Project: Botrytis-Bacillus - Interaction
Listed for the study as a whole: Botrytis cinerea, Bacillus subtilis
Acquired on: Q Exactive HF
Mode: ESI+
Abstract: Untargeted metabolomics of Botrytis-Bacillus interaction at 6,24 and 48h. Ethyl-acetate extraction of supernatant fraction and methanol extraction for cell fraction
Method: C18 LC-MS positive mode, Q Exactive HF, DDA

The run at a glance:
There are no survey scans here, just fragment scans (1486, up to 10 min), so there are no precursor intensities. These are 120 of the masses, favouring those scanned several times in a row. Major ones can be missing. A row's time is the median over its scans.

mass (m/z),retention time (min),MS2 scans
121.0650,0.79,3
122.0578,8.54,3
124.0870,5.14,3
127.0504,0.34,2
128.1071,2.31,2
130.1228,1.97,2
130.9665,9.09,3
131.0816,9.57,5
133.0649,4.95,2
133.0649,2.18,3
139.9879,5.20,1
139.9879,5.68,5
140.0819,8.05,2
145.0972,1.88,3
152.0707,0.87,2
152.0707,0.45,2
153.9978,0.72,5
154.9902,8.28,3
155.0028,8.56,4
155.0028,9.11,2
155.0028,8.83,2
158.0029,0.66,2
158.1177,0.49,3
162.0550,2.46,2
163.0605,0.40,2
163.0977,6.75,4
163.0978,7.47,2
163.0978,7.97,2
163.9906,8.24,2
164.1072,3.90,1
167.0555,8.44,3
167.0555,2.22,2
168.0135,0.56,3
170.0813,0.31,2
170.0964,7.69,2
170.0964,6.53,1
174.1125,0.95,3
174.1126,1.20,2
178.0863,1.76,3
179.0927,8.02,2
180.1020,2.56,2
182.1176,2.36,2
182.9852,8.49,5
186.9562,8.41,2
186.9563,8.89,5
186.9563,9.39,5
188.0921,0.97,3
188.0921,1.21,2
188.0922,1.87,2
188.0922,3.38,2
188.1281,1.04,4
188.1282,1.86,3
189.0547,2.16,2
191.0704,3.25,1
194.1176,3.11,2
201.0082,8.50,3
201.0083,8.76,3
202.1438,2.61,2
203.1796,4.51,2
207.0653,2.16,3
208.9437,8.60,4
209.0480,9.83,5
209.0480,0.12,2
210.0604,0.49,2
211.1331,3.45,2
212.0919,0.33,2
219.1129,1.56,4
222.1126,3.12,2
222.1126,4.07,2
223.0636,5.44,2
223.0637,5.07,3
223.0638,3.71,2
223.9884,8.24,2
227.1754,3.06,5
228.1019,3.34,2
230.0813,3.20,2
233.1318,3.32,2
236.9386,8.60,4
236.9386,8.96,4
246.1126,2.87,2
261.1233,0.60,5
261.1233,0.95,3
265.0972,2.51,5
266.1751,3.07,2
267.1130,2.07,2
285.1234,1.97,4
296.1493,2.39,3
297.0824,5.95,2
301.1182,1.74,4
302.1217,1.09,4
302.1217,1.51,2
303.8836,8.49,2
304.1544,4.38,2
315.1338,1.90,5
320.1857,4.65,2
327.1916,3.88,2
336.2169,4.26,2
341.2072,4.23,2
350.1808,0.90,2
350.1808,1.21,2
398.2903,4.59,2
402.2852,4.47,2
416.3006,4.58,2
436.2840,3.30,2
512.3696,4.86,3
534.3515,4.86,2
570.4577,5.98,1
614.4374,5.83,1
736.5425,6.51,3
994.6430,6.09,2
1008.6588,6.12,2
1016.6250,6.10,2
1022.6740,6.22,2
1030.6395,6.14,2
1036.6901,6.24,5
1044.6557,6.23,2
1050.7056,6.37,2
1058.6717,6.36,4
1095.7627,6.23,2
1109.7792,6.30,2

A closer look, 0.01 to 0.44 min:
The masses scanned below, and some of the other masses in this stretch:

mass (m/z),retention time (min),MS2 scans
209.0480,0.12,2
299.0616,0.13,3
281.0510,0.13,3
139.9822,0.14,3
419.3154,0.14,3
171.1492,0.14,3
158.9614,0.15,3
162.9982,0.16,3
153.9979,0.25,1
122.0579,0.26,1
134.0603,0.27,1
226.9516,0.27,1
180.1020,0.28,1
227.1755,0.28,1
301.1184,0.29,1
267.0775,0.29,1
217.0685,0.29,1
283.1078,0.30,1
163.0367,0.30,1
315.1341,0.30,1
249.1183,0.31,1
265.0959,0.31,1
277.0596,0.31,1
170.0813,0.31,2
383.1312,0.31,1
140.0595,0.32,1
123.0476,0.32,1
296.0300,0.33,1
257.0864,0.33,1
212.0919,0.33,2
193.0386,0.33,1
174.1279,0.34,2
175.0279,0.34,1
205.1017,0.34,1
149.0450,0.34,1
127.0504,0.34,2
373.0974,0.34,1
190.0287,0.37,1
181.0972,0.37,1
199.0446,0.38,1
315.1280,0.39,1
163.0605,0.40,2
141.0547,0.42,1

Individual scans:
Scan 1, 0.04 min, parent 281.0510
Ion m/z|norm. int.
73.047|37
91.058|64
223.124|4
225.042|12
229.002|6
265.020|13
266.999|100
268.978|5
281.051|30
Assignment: Likely siloxane background ion.

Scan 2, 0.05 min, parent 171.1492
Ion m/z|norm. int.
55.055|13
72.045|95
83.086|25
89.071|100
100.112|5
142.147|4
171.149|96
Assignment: Likely formula C9H18N2O ([M+H]+, ion C9H19N2O+).
Candidates for C9H18N2O [M+H]+, with the chance of each:
3-Cyclohexyl-1,1-dimethylurea, CN(C)C(=O)NC1CCCCC1 (0.28)
none of these (0.72)
Assigned peaks:
m/z 55.055 C4H7+
m/z 72.045 C3H6NO+ (loss of C6H13N)
m/z 83.086 C6H11+ (loss of C3H8N2O)
m/z 89.071 C3H9N2O+ (loss of C6H10)
m/z 100.112 C6H14N+ (loss of C3H5NO)
m/z 171.149 C9H19N2O+ precursor

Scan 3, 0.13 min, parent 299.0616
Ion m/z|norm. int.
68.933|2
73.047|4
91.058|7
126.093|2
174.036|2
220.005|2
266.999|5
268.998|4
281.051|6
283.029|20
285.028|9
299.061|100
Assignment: Likely metal adduct ion.

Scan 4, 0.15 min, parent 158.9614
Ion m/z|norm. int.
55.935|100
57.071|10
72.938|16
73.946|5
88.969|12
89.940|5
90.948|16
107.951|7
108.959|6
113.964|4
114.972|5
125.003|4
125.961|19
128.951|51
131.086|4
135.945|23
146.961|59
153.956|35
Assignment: Likely salt cluster ion.

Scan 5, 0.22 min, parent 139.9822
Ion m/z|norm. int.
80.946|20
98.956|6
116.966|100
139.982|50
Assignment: Likely inorganic or metal-containing ion.

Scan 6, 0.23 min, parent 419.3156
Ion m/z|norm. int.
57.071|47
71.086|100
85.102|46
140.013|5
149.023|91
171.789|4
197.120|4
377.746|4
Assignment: Likely formula C26H42O4 ([M+H]+, ion C26H43O4+).
Assigned peaks:
m/z 57.071 C4H9+
m/z 71.086 C5H11+
m/z 85.102 C6H13+
m/z 149.023 C8H5O3+

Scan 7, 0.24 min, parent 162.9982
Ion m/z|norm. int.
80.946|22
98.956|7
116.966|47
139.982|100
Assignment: Likely inorganic or metal-containing ion.

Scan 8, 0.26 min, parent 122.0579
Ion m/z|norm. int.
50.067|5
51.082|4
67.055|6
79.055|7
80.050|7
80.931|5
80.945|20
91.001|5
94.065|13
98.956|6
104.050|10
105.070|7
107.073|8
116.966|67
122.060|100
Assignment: Likely formula C7H7NO ([M+H]+, ion C7H8NO+).

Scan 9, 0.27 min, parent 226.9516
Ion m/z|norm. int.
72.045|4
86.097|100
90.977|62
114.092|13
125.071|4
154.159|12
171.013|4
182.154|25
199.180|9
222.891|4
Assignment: Likely salt cluster ion.

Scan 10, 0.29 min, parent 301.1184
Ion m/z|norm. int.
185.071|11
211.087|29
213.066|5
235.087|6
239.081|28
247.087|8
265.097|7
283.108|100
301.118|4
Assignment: Tentatively 3,4,5-trihydroxy-1-(9H-pyrido[3,4-b]indol-1-yl)pentan-1-one, O=C(CC(O)C(O)CO)c1nccc2c1[nH]c1ccccc12 (C16H16N2O4, [M+H]+). Class: Harmala alkaloids.
Candidates for C16H16N2O4 [M+H]+, with the chance of each:
3,4,5-trihydroxy-1-(9H-pyrido[3,4-b]indol-1-yl)pentan-1-one, O=C(CC(O)C(O)CO)c1nccc2c1[nH]c1ccccc12 (0.64)
3,4,5-trihydroxy-2-(9H-pyrido[3,4-b]indol-1-yl)pentanal, O=CC(c1nccc2c1[nH]c1ccccc12)C(O)C(O)CO (0.03)
none of these (0.33)
Assigned peaks:
m/z 185.071 C11H9N2O+
m/z 211.087 C13H11N2O+ (loss of C3H6O3)
m/z 213.066 C12H9N2O2+ (loss of C4H8O2)
m/z 235.087 C15H11N2O+
m/z 239.081 C14H11N2O2+ (loss of C2H6O2)
m/z 247.087 C16H11N2O+ (loss of 3 H2O)
m/z 265.097 C16H13N2O2+ (loss of 2 H2O)
m/z 283.108 C16H15N2O3+ (loss of H2O)
m/z 301.118 C16H17N2O4+ precursor

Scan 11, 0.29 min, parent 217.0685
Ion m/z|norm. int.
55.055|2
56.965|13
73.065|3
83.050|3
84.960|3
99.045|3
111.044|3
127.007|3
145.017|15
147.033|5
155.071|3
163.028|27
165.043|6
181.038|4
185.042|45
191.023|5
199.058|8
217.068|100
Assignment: Likely formula C7H14O6 ([M+Na]+, ion C7H14NaO6+).

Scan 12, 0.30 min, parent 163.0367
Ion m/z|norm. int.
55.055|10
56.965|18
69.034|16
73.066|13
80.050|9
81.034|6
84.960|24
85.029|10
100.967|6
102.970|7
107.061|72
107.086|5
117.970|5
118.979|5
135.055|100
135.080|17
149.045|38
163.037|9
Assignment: Ion formula C7H8NaO3+; adduct and structure open. This ion alone may not settle the call. Some main peaks are unassigned, so the spectrum may be mixed.

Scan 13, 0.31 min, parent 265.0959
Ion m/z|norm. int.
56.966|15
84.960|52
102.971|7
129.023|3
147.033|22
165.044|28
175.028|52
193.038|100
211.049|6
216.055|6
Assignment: Probably not a sample metabolite as such: calcium adduct ion, CaC9H21O6+.

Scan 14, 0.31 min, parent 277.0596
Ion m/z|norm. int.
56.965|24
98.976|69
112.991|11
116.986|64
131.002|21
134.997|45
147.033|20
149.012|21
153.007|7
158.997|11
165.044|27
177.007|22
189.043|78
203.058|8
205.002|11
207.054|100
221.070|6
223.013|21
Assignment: Probably not a sample metabolite as such: calcium adduct ion, CaC9H17O7+.

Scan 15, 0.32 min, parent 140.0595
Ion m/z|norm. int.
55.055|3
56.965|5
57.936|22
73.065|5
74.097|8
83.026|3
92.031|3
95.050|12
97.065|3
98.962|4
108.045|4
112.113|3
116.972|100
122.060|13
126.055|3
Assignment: By mass alone: 95.050 C6H7O+.

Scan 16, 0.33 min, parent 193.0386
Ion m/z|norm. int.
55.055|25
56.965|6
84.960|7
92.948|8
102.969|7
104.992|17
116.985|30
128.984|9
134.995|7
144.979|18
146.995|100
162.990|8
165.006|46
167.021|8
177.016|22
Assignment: Probably not a sample metabolite as such: calcium adduct ion, CaC6H12NO2Na+.

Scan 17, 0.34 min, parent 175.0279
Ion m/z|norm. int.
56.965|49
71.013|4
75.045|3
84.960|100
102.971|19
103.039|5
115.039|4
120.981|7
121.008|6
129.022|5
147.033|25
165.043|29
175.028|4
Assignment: Probably not a sample metabolite as such: calcium adduct ion, CaC5H11O4+.

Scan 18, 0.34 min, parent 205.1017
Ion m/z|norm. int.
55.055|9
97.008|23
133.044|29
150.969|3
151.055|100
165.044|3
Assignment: Ranked ion formulas (unconfirmed): C16H13+, score 0.31.

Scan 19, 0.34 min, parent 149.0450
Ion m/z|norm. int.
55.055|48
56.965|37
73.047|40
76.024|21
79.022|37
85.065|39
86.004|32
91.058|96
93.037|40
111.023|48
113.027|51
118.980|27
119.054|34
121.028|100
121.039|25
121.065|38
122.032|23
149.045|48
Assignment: No confident match or formula.

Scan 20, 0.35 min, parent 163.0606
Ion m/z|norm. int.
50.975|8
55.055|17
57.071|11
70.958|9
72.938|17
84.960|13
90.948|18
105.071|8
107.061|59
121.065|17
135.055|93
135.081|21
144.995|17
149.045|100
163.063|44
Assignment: Likely siloxane background ion. This scan alone may not settle the call.

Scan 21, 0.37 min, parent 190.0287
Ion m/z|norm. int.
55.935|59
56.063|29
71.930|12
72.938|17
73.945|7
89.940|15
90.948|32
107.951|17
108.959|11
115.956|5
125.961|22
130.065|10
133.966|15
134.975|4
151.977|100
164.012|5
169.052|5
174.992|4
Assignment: Likely inorganic or metal-containing ion.

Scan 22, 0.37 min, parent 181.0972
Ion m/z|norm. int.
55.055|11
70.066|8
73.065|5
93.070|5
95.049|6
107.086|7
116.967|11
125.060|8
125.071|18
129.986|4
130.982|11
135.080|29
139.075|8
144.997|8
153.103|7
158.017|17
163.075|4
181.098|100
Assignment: Ion formula C9H13N2O2+; adduct and structure open.

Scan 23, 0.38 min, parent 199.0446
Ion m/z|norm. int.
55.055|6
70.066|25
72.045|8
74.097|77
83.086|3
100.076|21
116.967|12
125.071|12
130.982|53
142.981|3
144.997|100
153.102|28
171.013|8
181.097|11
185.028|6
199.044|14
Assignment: Precursor loses C5H8 to 130.982. By mass alone: 72.045 C3H6NO+, 55.055 C4H7+.

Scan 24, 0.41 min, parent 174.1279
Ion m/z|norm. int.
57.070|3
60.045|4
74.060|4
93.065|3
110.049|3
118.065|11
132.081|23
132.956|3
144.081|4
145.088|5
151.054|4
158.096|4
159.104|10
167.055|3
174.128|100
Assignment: Tentatively 2,2,4-Trimethyl-1,2-dihydroquinoline, CC1=CC(C)(C)Nc2ccccc21 (C12H15N, [M+H]+).
Candidates for C12H15N [M+H]+, with the chance of each:
2,2,4-Trimethyl-1,2-dihydroquinoline, CC1=CC(C)(C)Nc2ccccc21 (0.60)
none of these (0.40)
Assigned peaks:
m/z 57.070 C4H9+
m/z 118.065 C8H8N+ (loss of C4H8)
m/z 132.081 C9H10N+ (loss of C3H6)
m/z 144.081 C10H10N+ (loss of C2H6)
m/z 145.088 C10H11N+•
m/z 159.104 C11H13N+•
m/z 174.128 C12H16N+ precursor

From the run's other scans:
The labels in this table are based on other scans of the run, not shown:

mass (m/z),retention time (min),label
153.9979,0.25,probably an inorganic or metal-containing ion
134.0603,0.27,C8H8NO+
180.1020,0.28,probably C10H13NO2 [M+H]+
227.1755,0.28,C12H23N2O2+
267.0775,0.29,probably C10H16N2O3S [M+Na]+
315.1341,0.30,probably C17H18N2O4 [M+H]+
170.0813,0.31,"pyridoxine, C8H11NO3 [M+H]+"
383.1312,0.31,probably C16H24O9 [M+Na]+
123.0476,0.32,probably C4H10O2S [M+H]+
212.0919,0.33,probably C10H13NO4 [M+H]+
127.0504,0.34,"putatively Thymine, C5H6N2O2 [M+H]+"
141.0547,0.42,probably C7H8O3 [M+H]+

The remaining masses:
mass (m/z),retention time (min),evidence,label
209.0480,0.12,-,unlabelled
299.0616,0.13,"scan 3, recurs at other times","probably a metal adduct ion (perhaps background, or a peak's tail)"
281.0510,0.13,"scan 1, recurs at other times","probably a siloxane background ion (perhaps background, or a peak's tail)"
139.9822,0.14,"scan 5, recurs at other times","probably an inorganic or metal-containing ion (perhaps background, or a peak's tail)"
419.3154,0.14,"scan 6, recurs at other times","probably C26H42O4 [M+H]+ (perhaps background, or a peak's tail)"
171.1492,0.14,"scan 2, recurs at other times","probably C9H18N2O [M+H]+ (perhaps background, or a peak's tail)"
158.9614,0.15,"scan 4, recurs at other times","probably a salt cluster ion (perhaps background, or a peak's tail)"
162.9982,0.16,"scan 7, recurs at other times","probably an inorganic or metal-containing ion (perhaps background, or a peak's tail)"
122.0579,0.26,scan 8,probably C7H7NO [M+H]+
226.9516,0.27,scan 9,probably a salt cluster ion
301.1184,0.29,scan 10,"tentatively 3,4,5-trihydroxy-1-(9H-pyrido[3,4-b]indol-1-yl)pentan-1-one, C16H16N2O4 [M+H]+"
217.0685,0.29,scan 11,probably C7H14O6 [M+Na]+
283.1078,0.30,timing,probably [M+H-H2O]+ of the molecule that gives 301.1184 (C16H16N2O4)
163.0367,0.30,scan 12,probably C7H8NaO3+ (the spectrum may be mixed)
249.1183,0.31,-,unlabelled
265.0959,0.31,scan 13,probably a calcium adduct ion
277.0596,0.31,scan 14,probably a calcium adduct ion
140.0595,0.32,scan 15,unlabelled
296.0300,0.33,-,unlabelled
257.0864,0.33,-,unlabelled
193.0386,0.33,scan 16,probably a calcium adduct ion
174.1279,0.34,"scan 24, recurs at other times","tentatively 2,2,4-Trimethyl-1,2-dihydroquinoline, C12H15N [M+H]+, usually a lab contaminant (perhaps background, or a peak's tail)"
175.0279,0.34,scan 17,probably a calcium adduct ion
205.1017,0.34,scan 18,unlabelled
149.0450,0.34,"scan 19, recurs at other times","unlabelled (perhaps background, or a peak's tail)"
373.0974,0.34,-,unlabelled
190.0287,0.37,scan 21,probably an inorganic or metal-containing ion
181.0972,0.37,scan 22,probably C9H13N2O2+
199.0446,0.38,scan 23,unlabelled
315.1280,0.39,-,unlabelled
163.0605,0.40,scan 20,probably a siloxane background ion

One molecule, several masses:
- At 0.29 min, 2 masses probably come from one molecule, tentatively 3,4,5-trihydroxy-1-(9H-pyrido[3,4-b]indol-1-yl)pentan-1-one (C16H16N2O4): 301.1184 [M+H]+ and 283.1078 [M+H-H2O]+.